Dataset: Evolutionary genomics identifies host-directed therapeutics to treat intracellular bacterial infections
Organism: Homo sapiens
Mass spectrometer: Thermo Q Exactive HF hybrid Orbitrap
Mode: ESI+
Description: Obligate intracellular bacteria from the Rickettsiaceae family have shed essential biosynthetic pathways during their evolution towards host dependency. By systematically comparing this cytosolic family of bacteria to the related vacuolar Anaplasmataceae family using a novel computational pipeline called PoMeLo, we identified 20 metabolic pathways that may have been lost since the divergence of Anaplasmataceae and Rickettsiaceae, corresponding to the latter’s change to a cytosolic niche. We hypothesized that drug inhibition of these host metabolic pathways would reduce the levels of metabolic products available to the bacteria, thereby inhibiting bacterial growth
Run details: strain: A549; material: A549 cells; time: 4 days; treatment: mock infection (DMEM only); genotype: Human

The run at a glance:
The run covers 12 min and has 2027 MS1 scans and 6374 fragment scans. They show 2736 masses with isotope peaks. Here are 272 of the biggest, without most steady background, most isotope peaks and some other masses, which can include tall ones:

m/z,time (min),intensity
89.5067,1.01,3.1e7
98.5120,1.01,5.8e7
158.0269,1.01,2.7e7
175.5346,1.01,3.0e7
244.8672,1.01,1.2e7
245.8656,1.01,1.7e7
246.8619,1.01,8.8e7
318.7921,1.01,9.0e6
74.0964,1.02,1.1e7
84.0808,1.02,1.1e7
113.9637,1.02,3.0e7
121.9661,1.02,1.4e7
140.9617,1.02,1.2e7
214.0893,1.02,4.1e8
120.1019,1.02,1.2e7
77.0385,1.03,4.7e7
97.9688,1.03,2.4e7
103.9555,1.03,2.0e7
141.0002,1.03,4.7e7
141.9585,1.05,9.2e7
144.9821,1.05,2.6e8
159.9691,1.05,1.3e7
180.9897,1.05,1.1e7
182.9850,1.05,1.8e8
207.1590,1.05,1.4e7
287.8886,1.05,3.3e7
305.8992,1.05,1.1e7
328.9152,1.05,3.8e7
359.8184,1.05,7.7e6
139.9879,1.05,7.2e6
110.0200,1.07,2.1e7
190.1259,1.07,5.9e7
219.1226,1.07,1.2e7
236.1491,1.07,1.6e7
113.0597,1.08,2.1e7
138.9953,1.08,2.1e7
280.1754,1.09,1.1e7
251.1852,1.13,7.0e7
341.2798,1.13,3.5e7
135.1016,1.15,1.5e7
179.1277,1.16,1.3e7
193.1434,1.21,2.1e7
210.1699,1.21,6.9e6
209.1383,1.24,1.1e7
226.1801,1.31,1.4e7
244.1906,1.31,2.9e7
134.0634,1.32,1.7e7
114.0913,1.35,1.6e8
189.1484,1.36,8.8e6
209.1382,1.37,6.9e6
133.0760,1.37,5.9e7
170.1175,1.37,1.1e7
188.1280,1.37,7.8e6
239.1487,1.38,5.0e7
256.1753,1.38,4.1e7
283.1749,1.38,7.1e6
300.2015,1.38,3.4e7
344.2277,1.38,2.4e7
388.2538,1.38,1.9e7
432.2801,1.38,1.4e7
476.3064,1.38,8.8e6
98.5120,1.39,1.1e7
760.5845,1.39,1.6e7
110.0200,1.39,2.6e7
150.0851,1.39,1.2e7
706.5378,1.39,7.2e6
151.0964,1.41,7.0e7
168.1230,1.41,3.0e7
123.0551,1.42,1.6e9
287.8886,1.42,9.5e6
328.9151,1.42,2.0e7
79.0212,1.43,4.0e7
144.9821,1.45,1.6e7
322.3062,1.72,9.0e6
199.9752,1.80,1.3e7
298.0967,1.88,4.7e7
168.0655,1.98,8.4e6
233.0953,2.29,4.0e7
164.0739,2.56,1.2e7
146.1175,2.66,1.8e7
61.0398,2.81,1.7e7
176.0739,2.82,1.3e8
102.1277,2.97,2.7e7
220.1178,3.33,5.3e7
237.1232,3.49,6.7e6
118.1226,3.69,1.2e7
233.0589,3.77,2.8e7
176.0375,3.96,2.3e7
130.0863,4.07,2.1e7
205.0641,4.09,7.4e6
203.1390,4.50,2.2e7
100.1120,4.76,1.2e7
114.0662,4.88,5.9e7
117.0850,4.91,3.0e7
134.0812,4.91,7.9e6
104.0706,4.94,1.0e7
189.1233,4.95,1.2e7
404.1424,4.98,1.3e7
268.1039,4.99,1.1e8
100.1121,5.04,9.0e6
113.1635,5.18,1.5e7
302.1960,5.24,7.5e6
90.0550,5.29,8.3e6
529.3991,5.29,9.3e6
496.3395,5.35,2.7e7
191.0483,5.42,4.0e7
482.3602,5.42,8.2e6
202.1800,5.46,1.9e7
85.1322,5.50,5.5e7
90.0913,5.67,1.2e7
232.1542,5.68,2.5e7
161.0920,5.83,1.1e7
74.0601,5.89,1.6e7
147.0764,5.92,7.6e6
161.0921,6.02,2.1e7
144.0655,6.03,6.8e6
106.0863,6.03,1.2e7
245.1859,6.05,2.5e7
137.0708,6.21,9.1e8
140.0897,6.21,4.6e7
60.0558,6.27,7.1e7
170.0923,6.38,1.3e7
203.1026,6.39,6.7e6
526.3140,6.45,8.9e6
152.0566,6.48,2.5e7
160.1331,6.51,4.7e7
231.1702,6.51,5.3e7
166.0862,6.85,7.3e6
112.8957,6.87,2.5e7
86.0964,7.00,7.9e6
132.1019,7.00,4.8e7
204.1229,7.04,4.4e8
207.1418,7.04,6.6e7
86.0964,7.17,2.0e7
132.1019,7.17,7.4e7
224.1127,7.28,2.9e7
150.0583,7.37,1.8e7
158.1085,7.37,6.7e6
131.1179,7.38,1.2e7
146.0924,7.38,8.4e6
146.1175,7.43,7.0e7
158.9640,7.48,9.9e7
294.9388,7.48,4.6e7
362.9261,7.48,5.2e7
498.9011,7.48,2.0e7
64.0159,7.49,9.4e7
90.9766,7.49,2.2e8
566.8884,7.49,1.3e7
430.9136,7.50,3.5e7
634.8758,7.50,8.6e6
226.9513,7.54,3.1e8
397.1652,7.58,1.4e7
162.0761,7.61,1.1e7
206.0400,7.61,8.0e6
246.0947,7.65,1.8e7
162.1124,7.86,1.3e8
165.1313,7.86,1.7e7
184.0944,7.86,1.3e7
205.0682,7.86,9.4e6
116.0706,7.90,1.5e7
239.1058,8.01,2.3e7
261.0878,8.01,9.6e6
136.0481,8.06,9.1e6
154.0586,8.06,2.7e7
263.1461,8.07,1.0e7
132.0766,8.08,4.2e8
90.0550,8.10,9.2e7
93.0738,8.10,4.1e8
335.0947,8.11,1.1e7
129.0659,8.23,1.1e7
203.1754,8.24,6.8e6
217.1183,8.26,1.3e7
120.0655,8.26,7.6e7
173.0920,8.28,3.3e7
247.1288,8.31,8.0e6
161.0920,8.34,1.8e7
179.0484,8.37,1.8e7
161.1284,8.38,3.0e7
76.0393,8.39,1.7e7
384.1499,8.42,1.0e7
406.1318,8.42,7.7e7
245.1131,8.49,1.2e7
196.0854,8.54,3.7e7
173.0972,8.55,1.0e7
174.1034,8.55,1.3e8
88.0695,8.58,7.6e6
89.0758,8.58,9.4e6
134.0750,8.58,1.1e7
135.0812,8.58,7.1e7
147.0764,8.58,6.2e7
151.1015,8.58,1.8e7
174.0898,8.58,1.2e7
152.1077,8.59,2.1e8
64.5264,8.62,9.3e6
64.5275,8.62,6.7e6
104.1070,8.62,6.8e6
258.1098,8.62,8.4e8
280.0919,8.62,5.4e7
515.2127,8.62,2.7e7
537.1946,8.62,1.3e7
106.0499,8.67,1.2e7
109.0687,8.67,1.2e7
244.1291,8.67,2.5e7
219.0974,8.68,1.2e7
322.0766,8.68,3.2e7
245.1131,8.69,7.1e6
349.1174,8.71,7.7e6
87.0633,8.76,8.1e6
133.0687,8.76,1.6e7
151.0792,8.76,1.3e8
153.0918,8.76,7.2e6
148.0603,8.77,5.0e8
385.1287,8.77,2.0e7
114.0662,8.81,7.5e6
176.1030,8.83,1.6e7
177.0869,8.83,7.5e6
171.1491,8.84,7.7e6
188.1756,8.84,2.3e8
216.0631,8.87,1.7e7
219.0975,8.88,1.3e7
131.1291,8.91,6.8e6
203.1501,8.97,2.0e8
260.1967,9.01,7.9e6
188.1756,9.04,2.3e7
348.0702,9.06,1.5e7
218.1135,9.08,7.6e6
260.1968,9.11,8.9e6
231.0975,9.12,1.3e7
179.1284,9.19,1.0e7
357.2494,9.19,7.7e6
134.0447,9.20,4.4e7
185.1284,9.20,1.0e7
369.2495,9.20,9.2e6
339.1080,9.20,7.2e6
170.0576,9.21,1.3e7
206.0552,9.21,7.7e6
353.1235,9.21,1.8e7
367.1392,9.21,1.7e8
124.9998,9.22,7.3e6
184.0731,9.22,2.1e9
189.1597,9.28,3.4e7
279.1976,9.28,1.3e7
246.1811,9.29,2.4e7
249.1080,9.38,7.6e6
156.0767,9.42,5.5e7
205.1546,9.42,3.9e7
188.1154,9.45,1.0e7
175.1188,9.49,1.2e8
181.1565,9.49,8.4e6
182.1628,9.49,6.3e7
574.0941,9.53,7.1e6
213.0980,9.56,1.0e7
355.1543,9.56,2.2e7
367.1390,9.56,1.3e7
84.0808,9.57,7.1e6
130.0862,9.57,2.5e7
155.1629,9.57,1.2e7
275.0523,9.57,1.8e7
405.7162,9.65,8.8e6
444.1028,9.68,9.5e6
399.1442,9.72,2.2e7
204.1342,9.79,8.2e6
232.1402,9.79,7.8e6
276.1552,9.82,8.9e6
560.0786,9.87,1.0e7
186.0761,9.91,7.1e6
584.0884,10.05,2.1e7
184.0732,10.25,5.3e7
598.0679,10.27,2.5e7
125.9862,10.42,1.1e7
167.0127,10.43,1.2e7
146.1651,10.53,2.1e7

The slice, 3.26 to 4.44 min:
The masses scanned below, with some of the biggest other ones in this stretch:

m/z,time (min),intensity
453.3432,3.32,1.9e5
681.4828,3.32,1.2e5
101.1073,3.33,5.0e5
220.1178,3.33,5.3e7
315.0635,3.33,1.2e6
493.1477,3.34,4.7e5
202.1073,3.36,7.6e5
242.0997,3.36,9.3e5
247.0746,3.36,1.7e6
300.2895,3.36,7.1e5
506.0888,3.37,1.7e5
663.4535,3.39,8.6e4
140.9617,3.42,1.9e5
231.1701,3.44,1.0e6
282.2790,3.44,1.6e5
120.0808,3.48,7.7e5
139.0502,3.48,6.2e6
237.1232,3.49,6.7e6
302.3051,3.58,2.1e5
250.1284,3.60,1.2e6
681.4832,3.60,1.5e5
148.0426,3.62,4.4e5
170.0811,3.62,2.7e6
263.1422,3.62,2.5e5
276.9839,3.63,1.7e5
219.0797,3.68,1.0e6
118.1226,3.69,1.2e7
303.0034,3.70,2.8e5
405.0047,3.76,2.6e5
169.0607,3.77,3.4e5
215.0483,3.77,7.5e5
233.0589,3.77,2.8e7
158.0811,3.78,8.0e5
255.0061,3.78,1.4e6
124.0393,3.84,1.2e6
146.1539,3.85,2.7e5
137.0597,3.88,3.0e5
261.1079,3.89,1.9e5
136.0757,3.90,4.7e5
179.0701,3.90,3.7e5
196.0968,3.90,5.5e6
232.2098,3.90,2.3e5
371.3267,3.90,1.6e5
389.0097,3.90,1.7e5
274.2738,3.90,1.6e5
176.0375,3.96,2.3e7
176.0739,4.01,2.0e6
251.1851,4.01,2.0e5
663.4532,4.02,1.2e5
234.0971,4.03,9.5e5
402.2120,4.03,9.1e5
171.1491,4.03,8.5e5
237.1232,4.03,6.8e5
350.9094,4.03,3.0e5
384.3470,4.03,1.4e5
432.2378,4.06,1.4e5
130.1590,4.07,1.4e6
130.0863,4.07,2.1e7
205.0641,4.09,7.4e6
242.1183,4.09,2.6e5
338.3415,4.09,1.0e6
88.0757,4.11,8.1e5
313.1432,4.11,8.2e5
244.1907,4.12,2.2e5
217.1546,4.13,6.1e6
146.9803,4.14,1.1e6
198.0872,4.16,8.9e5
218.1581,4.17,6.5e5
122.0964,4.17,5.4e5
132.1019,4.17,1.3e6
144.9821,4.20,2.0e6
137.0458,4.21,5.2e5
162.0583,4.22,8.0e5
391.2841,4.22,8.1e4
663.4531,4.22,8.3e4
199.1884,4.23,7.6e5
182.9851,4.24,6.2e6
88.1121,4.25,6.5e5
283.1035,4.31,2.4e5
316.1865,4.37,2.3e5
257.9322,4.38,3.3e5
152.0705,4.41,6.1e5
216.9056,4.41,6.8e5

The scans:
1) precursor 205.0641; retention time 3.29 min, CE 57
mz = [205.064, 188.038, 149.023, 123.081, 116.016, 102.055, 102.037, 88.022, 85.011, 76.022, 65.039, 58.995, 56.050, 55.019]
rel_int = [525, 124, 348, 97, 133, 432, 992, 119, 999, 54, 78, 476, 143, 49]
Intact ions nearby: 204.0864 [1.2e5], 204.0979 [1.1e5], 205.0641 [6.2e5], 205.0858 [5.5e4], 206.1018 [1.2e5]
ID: The ion is C7H13N2O3S+. Likely class: Carboxylic acids and derivatives.
Peak assignments:
55.019 C3H3O+
56.050 C3H6N+
58.995 C2H3S+
65.039 C5H5+
76.022 C2H6NS+
85.011 C4H5S+
88.022 C3H6NS+
102.037 C4H8NS+
102.055 C4H8NO2+
116.016 C4H6NOS+
188.038 C7H10NO3S+
205.064 C7H13N2O3S+ precursor

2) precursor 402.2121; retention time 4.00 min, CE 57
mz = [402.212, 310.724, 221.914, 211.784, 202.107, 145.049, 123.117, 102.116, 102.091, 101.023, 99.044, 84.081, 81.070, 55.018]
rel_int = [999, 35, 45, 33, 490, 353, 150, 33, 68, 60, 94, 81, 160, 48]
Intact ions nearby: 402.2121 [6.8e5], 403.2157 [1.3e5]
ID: The ion is C19H32NO8+. Likely class: Carboxylic acids and derivatives.
Peak assignments:
55.018 C3H3O+
81.070 C6H9+
84.081 C5H10N+
99.044 C5H7O2+
101.023 C4H5O3+
102.091 C5H12NO+
123.117 C9H15+
145.049 C6H9O4+
202.107 C9H16NO4+
402.212 C19H32NO8+ precursor

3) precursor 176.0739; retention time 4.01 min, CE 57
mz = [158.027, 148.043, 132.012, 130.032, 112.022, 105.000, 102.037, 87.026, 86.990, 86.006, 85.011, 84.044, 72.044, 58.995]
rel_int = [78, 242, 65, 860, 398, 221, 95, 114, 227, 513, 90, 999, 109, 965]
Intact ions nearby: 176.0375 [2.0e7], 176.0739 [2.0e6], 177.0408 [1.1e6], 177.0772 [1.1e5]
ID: Ion C7H14NO2S+, likely [M+H]+ of C7H13NO2S; structure open. Likely class: Carboxylic acids and derivatives. The spectrum may be mixed.
Ranked candidates for C7H13NO2S [M+H]+:
2-propyl-1,3-thiazolidine-4-carboxylic acid, CCCC1NC(C(=O)O)CS1, p=0.18
2-propan-2-yl-1,3-thiazolidine-4-carboxylic acid, CC(C)C1NC(C(=O)O)CS1, p=0.07
not listed, p=0.75
Peak assignments:
58.995 C2H3S+
72.044 C3H6NO+
84.044 C4H6NO+
85.011 C4H5S+
86.006 C3H4NS+
86.990 C3H3OS+
87.026 C4H7S+
102.037 C4H8NS+
105.000 C3H5O2S+
112.022 C5H6NS+
130.032 C5H8NOS+
132.012 C4H6NO2S+
148.043 C5H10NO2S+

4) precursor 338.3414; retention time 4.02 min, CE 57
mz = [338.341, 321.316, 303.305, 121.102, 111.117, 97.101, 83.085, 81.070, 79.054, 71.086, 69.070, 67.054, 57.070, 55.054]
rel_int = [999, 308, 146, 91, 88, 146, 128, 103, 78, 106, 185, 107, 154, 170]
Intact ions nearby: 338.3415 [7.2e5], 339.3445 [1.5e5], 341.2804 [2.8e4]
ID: The ion is C22H44NO+.
Peak assignments:
55.054 C4H7+
57.070 C4H9+
67.054 C5H7+
69.070 C5H9+
71.086 C5H11+
79.054 C6H7+
81.070 C6H9+
83.085 C6H11+
97.101 C7H13+
111.117 C8H15+
121.102 C9H13+
303.305 C22H39+
321.316 C22H41O+
338.341 C22H44NO+ precursor

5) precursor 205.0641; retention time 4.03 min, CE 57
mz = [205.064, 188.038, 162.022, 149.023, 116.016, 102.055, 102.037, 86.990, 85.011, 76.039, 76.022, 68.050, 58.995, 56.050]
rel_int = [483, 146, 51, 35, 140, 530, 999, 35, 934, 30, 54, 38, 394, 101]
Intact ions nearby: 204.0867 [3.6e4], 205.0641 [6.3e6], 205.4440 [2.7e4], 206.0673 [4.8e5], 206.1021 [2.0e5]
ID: The ion is C7H13N2O3S+. Likely class: Carboxylic acids and derivatives.
Peak assignments:
56.050 C3H6N+
58.995 C2H3S+
76.022 C2H6NS+
85.011 C4H5S+
102.037 C4H8NS+
102.055 C4H8NO2+
116.016 C4H6NOS+
162.022 C5H8NO3S+
188.038 C7H10NO3S+
205.064 C7H13N2O3S+ precursor

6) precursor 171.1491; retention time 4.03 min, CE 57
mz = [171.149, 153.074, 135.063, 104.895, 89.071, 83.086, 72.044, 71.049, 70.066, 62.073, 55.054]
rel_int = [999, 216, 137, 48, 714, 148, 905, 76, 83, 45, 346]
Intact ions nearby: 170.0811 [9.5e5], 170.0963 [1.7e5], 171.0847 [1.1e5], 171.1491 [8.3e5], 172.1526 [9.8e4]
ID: Ion C9H19N2O+, likely [M+H]+ of C9H18N2O; structure open.
Ranked candidates for C9H18N2O [M+H]+:
3-Cyclohexyl-1,1-dimethylurea, CN(C)C(=O)NC1CCCCC1, p=0.24
not listed, p=0.76
Peak assignments:
55.054 C4H7+
70.066 C4H8N+
71.049 C4H7O+
72.044 C3H6NO+
83.086 C6H11+
89.071 C3H9N2O+
171.149 C9H19N2O+ precursor

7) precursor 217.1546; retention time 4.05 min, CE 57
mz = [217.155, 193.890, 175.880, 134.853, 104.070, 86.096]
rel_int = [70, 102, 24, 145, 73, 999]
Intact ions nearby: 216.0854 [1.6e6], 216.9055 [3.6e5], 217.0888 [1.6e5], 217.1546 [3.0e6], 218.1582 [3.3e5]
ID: Ion C10H21N2O3+, likely [M+H]+ of C10H20N2O3; structure open. Likely class: Carboxylic acids and derivatives.
Ranked candidates for C10H20N2O3 [M+H]+:
ethyl 2-[[(2S)-2-amino-4-methylpentanoyl]amino]acetate, CCOC(=O)CNC(=O)C(N)CC(C)C, p=0.05
COC(=O)C(C)NC(=O)C(N)CC(C)C, p=0.03
4-[[(2S)-2-amino-4-methylpentanoyl]amino]butanoic acid, CC(C)CC(N)C(=O)NCCCC(=O)O (in silico), p=0.03
not listed, p=0.89
Peak assignments:
86.096 C5H12N+
104.070 C4H10NO2+
217.155 C10H21N2O3+ precursor

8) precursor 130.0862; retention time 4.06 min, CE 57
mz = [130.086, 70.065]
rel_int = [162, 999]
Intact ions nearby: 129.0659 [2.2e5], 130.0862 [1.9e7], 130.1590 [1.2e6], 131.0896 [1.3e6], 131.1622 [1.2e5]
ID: The ion is C6H12NO2+.
Peak assignments:
70.065 C4H8N+
130.086 C6H12NO2+ precursor

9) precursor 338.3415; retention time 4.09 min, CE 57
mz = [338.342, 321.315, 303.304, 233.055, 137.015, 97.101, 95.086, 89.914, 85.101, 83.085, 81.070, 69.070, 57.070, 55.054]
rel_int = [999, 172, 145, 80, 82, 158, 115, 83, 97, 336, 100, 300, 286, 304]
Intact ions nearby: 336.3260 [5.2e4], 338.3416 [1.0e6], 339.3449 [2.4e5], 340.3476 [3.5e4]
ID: The ion is C22H44NO+.
Peak assignments:
55.054 C4H7+
57.070 C4H9+
69.070 C5H9+
81.070 C6H9+
83.085 C6H11+
85.101 C6H13+
95.086 C7H11+
97.101 C7H13+
303.304 C22H39+
321.315 C22H41O+
338.342 C22H44NO+ precursor

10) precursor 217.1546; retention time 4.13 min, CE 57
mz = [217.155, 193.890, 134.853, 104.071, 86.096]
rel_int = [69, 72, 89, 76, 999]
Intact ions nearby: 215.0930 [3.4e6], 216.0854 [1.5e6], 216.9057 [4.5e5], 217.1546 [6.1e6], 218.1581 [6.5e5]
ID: Ion C10H21N2O3+, likely [M+H]+ of C10H20N2O3; structure open. Likely class: Carboxylic acids and derivatives.
Ranked candidates for C10H20N2O3 [M+H]+:
ethyl 2-[[(2S)-2-amino-4-methylpentanoyl]amino]acetate, CCOC(=O)CNC(=O)C(N)CC(C)C, p=0.05
COC(=O)C(C)NC(=O)C(N)CC(C)C, p=0.03
4-[[(2S)-2-amino-4-methylpentanoyl]amino]butanoic acid, CC(C)CC(N)C(=O)NCCCC(=O)O (in silico), p=0.03
not listed, p=0.89
Peak assignments:
86.096 C5H12N+
104.071 C4H10NO2+
217.155 C10H21N2O3+ precursor

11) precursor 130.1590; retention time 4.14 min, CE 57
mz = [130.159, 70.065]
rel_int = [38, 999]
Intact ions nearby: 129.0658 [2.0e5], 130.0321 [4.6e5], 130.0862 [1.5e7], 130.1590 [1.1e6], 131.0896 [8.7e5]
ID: The ion is C8H20N+. The spectrum may be mixed.

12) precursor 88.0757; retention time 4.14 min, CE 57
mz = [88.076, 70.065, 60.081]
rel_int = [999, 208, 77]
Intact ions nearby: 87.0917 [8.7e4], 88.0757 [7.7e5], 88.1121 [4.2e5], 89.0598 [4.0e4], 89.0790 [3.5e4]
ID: Ion C4H10NO+, likely [M+H]+ of C4H9NO; structure open.
Peak assignments:
60.081 C3H10N+
70.065 C4H8N+
88.076 C4H10NO+ precursor

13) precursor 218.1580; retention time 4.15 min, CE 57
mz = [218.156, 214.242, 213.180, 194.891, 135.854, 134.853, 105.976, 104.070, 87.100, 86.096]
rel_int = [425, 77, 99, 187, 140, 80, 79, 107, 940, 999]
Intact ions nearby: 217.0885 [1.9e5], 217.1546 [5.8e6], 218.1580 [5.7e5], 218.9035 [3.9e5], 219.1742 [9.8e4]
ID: The ion is C10H21N2O3+. What was isolated is the M+1 isotope of that ion.

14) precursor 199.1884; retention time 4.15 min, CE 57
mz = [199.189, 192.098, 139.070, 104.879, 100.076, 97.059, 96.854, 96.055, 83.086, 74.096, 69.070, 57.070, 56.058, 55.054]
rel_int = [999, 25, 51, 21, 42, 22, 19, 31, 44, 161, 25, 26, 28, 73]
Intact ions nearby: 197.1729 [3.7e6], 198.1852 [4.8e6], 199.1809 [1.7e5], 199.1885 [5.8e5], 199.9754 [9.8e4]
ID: Tentatively Azacyclotridecan-2-one, O=C1CCCCCCCCCCCN1 (C12H23NO, [M+H]+). What was isolated is the M+1 isotope of that ion.

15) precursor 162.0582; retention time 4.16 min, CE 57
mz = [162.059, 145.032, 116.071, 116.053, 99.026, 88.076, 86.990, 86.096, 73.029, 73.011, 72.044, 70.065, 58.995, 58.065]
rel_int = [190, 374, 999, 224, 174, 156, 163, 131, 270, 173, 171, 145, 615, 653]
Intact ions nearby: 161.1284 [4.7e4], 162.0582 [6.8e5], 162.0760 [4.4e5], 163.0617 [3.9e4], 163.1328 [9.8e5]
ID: Ion C6H12NO2S+, likely [M+H]+ of C6H11NO2S; structure open. Likely class: Carboxylic acids and derivatives.
Ranked candidates for C6H11NO2S [M+H]+:
2-ethyl-1,3-thiazolidine-4-carboxylic acid, CCC1NC(C(=O)O)CS1, p=0.33
CC1(C)NC(C(=O)O)CS1, p=0.19
6-methylthiomorpholine-3-carboxylic acid, CC1CNC(C(=O)O)CS1, p=0.04
not listed, p=0.44
Peak assignments:
58.065 C3H8N+
58.995 C2H3S+
70.065 C4H8N+
72.044 C3H6NO+
73.011 C3H5S+
73.029 C3H5O2+
86.096 C5H12N+
86.990 C3H3OS+
88.076 C4H10NO+
99.026 C5H7S+
116.053 C5H10NS+
116.071 C5H10NO2+
145.032 C6H9O2S+
162.059 C6H12NO2S+ precursor

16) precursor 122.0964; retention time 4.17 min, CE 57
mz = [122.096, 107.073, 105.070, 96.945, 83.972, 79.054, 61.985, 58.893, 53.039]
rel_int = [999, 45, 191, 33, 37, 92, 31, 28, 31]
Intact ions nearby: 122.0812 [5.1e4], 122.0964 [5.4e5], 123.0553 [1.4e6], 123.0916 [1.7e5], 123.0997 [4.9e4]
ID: The ion is C8H12N+.
Peak assignments:
53.039 C4H5+
79.054 C6H7+
105.070 C8H9+
122.096 C8H12N+ precursor

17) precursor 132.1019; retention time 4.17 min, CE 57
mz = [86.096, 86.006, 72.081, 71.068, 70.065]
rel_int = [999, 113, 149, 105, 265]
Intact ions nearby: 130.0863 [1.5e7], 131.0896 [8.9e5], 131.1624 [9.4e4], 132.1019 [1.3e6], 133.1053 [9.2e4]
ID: Ion C6H14NO2+, likely [M+H]+ of C6H13NO2; structure open.
Peak assignments:
70.065 C4H8N+
72.081 C4H10N+
86.096 C5H12N+

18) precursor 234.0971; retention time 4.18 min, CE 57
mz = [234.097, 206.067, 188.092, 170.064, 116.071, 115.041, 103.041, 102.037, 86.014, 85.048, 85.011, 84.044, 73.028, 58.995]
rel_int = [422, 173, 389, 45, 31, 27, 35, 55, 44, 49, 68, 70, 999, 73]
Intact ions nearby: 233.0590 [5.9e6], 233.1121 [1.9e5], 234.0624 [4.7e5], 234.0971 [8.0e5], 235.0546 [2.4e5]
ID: Ion C9H16NO6+, likely [M+H]+ of C9H15NO6; structure open. Likely class: Carboxylic acids and derivatives.
Ranked candidates for C9H15NO6 [M+H]+:
2-[bis(2-formyloxyethyl)amino]ethyl formate, O=COCCN(CCOC=O)CCOC=O, p=0.13
3-[bis(2-carboxyethyl)amino]propanoic acid, O=C(O)CCN(CCC(=O)O)CCC(=O)O, p=0.05
not listed, p=0.82
Peak assignments:
73.028 C3H5O2+
84.044 C4H6NO+
188.092 C8H14NO4+
234.097 C9H16NO6+ precursor

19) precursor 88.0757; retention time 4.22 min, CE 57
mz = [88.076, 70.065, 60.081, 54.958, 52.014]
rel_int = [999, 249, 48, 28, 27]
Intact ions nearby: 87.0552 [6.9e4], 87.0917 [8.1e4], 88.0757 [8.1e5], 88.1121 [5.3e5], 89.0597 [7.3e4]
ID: Ion C4H10NO+, likely [M+H]+ of C4H9NO; structure open.
Ranked candidates for C4H9NO [M+H]+:
2-(1-Aziridinyl)ethanol, OCCN1CC1, p=0.14
(1-methylaziridin-2-yl)methanol, CN1CC1CO, p=0.04
1-(methylamino)prop-2-en-1-ol, C=CC(O)NC, p=0.03
not listed, p=0.79
Peak assignments:
60.081 C3H10N+
70.065 C4H8N+
88.076 C4H10NO+ precursor

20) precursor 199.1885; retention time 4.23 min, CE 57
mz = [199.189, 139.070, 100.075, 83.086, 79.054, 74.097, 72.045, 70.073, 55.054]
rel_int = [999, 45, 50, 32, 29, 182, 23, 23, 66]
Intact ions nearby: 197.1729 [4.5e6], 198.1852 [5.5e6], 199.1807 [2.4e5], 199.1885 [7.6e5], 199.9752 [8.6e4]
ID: Tentatively Azacyclotridecan-2-one, O=C1CCCCCCCCCCCN1 (C12H23NO, [M+H]+). What was isolated is the M+1 isotope of that ion.

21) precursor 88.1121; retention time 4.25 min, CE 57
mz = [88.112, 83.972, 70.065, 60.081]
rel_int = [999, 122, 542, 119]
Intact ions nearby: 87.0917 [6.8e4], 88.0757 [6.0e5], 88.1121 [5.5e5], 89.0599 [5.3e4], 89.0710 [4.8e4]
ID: Ion C5H14N+, likely [M+H]+ of C5H13N; structure open. The spectrum may be mixed.

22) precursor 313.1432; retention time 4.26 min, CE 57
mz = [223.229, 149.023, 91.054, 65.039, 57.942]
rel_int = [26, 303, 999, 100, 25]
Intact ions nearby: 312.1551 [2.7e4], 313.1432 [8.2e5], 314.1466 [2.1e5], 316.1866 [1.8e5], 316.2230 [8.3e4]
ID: Likely Benzyl butyl phthalate, CCCCOC(=O)c1ccccc1C(=O)OCc1ccccc1 or a close isomer (C19H20O4, [M+H]+). Likely class: Benzene and substituted derivatives.
Peak assignments:
65.039 C5H5+
91.054 C7H7+
149.023 C8H5O3+

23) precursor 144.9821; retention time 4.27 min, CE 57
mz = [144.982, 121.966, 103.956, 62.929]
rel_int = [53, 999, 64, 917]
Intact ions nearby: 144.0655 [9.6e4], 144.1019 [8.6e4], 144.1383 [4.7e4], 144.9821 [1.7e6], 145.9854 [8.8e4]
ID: Likely inorganic or metal-containing ion.

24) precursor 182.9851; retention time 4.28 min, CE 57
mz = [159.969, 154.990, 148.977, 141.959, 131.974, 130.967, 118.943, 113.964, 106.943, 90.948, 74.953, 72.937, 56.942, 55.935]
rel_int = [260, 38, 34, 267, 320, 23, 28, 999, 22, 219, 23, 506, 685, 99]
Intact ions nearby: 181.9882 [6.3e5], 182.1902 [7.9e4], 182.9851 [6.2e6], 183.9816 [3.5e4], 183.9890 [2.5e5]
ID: Likely inorganic or metal-containing ion.

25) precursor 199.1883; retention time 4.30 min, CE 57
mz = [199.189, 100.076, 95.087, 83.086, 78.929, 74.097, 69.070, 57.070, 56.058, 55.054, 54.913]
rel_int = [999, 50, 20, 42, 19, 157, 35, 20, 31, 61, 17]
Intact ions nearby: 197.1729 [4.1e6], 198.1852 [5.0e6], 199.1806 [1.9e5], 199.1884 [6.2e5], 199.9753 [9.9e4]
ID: Tentatively Azacyclotridecan-2-one, O=C1CCCCCCCCCCCN1 (C12H23NO, [M+H]+). What was isolated is the M+1 isotope of that ion.

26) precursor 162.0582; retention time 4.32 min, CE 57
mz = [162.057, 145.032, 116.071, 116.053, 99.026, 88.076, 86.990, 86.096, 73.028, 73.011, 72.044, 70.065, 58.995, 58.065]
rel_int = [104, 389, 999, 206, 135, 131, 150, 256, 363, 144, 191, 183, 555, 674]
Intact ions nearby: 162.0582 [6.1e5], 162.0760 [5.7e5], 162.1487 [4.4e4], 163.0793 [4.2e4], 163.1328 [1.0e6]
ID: Ion C6H12NO2S+, likely [M+H]+ of C6H11NO2S; structure open. Likely class: Carboxylic acids and derivatives. The spectrum may be mixed.
Ranked candidates for C6H11NO2S [M+H]+:
2-ethyl-1,3-thiazolidine-4-carboxylic acid, CCC1NC(C(=O)O)CS1, p=0.33
CC1(C)NC(C(=O)O)CS1, p=0.19
6-methylthiomorpholine-3-carboxylic acid, CC1CNC(C(=O)O)CS1, p=0.04
not listed, p=0.44
Peak assignments:
58.065 C3H8N+
58.995 C2H3S+
70.065 C4H8N+
72.044 C3H6NO+
73.011 C3H5S+
73.028 C3H5O2+
86.096 C5H12N+
86.990 C3H3OS+
88.076 C4H10NO+
99.026 C5H7S+
116.053 C5H10NS+
116.071 C5H10NO2+
145.032 C6H9O2S+
162.057 C6H12NO2S+ precursor

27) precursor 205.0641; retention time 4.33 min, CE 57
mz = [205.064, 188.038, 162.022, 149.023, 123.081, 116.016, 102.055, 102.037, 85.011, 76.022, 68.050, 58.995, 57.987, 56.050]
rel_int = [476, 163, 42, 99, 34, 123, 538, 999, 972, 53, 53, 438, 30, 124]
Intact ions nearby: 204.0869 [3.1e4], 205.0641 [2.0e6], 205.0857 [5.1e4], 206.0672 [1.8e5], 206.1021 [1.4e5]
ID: The ion is C7H13N2O3S+. Likely class: Carboxylic acids and derivatives.
Peak assignments:
56.050 C3H6N+
58.995 C2H3S+
68.050 C4H6N+
76.022 C2H6NS+
85.011 C4H5S+
102.037 C4H8NS+
102.055 C4H8NO2+
116.016 C4H6NOS+
162.022 C5H8NO3S+
188.038 C7H10NO3S+
205.064 C7H13N2O3S+ precursor

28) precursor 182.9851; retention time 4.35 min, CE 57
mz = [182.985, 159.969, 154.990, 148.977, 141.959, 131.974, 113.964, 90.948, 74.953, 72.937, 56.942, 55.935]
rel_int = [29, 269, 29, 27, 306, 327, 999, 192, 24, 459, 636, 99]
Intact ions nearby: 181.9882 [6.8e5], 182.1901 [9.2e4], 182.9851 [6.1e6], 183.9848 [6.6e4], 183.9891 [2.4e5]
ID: Likely inorganic or metal-containing ion.

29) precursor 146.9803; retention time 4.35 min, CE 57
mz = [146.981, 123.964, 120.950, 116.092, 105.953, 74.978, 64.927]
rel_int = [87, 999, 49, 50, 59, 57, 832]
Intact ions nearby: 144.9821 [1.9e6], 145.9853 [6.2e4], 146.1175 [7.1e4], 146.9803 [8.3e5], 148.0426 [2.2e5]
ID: Likely inorganic or metal-containing ion.

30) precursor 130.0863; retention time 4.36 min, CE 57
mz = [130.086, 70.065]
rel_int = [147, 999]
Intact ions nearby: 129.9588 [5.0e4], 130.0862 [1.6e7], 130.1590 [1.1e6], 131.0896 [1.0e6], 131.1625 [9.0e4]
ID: Ion C6H12NO2+, likely [M+H]+ of C6H11NO2; structure open. This scan alone may not settle the call.
Ranked candidates for C6H11NO2 [M+H]+:
Methyl D-prolinate, COC(=O)C1CCCN1, p=0.31
O=C(O)CC1CCCN1, p=0.11
not listed, p=0.58
Peak assignments:
70.065 C4H8N+
130.086 C6H12NO2+ precursor

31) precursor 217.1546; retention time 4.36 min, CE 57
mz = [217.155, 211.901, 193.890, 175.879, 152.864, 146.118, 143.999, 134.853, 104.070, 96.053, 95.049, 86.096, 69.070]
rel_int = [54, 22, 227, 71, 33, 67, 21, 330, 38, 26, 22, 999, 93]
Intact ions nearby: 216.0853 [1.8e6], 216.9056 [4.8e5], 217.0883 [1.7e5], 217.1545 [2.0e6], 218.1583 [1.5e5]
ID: Ion C10H21N2O3+, likely [M+H]+ of C10H20N2O3; structure open. Likely class: Carboxylic acids and derivatives.
Ranked candidates for C10H20N2O3 [M+H]+:
ethyl 2-[[(2S)-2-amino-4-methylpentanoyl]amino]acetate, CCOC(=O)CNC(=O)C(N)CC(C)C, p=0.05
COC(=O)C(C)NC(=O)C(N)CC(C)C, p=0.03
4-[[(2S)-2-amino-4-methylpentanoyl]amino]butanoic acid, CC(C)CC(N)C(=O)NCCCC(=O)O (in silico), p=0.03
not listed, p=0.89
Peak assignments:
69.070 C5H9+
86.096 C5H12N+
146.118 C7H16NO2+
217.155 C10H21N2O3+ precursor

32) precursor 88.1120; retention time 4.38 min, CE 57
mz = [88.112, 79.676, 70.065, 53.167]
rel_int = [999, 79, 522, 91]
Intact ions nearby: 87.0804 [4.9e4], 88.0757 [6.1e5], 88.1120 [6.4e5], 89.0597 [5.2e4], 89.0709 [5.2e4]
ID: The ion is C5H14N+. This scan alone may not settle the call.

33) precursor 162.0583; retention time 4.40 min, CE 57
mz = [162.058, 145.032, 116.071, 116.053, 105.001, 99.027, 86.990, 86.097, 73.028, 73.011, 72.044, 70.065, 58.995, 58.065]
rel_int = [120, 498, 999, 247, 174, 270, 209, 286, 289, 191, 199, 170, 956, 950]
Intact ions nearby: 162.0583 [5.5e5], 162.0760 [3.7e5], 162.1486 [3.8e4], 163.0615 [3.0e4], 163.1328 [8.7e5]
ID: Ion C6H12NO2S+, likely [M+H]+ of C6H11NO2S; structure open. Likely class: Carboxylic acids and derivatives.
Ranked candidates for C6H11NO2S [M+H]+:
2-ethyl-1,3-thiazolidine-4-carboxylic acid, CCC1NC(C(=O)O)CS1, p=0.33
CC1(C)NC(C(=O)O)CS1, p=0.19
6-methylthiomorpholine-3-carboxylic acid, CC1CNC(C(=O)O)CS1, p=0.04
not listed, p=0.44
Peak assignments:
58.065 C3H8N+
58.995 C2H3S+
70.065 C4H8N+
72.044 C3H6NO+
73.011 C3H5S+
73.028 C3H5O2+
86.097 C5H12N+
86.990 C3H3OS+
99.027 C5H7S+
105.001 C3H5O2S+
116.053 C5H10NS+
116.071 C5H10NO2+
145.032 C6H9O2S+
162.058 C6H12NO2S+ precursor

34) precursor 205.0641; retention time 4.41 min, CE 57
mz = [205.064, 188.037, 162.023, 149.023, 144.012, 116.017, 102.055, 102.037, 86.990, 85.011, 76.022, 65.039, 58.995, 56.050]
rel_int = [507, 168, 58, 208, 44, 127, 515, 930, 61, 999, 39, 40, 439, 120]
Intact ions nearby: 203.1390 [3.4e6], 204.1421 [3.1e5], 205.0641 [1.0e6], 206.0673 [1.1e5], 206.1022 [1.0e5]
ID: The ion is C7H13N2O3S+. Likely class: Carboxylic acids and derivatives.
Peak assignments:
56.050 C3H6N+
58.995 C2H3S+
85.011 C4H5S+
86.990 C3H3OS+
102.037 C4H8NS+
102.055 C4H8NO2+
116.017 C4H6NOS+
144.012 C5H6NO2S+
162.023 C5H8NO3S+
188.037 C7H10NO3S+
205.064 C7H13N2O3S+ precursor

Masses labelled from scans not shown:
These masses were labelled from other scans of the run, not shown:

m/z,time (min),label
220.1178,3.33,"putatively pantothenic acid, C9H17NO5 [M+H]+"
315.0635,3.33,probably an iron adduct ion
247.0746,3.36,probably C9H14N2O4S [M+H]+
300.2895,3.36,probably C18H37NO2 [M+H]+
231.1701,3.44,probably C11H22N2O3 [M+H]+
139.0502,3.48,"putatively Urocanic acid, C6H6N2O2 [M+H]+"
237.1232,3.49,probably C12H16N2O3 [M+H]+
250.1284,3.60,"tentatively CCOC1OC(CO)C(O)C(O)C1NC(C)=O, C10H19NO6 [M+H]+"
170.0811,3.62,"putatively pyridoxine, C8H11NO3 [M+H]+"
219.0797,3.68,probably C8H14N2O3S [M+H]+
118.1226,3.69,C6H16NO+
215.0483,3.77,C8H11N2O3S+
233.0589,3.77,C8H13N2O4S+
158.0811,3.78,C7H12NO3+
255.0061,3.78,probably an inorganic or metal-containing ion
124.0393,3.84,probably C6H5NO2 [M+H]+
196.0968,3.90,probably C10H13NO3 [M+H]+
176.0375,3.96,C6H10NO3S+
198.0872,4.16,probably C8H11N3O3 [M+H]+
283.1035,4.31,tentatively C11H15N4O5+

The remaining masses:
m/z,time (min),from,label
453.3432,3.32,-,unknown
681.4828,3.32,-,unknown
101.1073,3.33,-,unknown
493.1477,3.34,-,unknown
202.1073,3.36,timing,probably [M+H-H2O]+ of the molecule that gives 220.1178 (putatively pantothenic acid)
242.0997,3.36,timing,probably [M+Na]+ of the molecule that gives 220.1178 (putatively pantothenic acid)
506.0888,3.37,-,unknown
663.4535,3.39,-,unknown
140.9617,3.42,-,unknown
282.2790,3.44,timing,probably [M+H-H2O]+ of the molecule that gives 300.2895 (C18H37NO2)
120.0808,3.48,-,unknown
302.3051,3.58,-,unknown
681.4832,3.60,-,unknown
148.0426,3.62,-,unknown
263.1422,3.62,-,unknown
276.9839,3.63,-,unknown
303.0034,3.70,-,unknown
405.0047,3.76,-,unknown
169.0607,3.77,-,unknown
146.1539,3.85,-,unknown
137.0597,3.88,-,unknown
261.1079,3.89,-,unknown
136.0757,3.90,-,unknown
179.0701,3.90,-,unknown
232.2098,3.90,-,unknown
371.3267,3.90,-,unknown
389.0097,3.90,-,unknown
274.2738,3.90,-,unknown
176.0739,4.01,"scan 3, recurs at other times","probably C7H13NO2S [M+H]+ (the spectrum may be mixed) (perhaps background, or a peak's tail)"
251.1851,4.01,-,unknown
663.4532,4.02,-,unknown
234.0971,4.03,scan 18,probably C9H15NO6 [M+H]+
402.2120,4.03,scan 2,C19H32NO8+
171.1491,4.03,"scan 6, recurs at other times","probably C9H18N2O [M+H]+ (perhaps background, or a peak's tail)"
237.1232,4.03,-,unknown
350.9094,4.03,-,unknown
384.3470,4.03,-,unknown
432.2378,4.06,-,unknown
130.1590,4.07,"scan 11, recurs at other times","probably C8H20N+ (the spectrum may be mixed) (perhaps background, or a peak's tail)"
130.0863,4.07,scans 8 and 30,probably C6H11NO2 [M+H]+
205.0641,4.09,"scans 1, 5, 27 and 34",C7H13N2O3S+
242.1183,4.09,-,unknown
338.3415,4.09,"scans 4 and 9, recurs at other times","C22H44NO+ (perhaps background, or a peak's tail)"
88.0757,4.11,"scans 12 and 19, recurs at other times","probably C4H9NO [M+H]+ (perhaps background, or a peak's tail)"
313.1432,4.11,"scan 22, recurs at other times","likely Benzyl butyl phthalate or an isomer, C19H20O4 [M+H]+, usually a lab contaminant (perhaps background, or a peak's tail)"
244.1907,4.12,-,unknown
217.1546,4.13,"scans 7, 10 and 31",probably C10H20N2O3 [M+H]+
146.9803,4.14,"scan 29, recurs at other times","probably an inorganic or metal-containing ion (perhaps background, or a peak's tail)"
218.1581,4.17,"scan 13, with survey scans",probably an isotope peak of 217.1546
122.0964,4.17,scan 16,C8H12N+
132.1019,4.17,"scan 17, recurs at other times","probably C6H13NO2 [M+H]+ (perhaps background, or a peak's tail)"
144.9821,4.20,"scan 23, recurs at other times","probably an inorganic or metal-containing ion (perhaps background, or a peak's tail)"
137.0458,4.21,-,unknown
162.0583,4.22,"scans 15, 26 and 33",probably C6H11NO2S [M+H]+
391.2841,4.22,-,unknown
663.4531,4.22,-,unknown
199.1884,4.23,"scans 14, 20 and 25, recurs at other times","perhaps an isotope peak of C12H24NO+ (perhaps background, or a peak's tail)"
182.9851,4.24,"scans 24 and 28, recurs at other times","probably an inorganic or metal-containing ion (perhaps background, or a peak's tail)"
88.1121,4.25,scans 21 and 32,probably C5H13N [M+H]+ (the spectrum may be mixed)
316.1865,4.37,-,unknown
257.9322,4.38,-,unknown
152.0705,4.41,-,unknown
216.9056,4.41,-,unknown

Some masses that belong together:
- At 3.33 min, 3 masses probably come from one molecule, putatively pantothenic acid (C9H17NO5): 220.1178 [M+H]+, 242.0997 [M+Na]+ and 202.1073 [M+H-H2O]+.
- At 3.36 min, 2 masses probably come from one molecule, C18H37NO2: 300.2895 [M+H]+ and 282.2790 [M+H-H2O]+.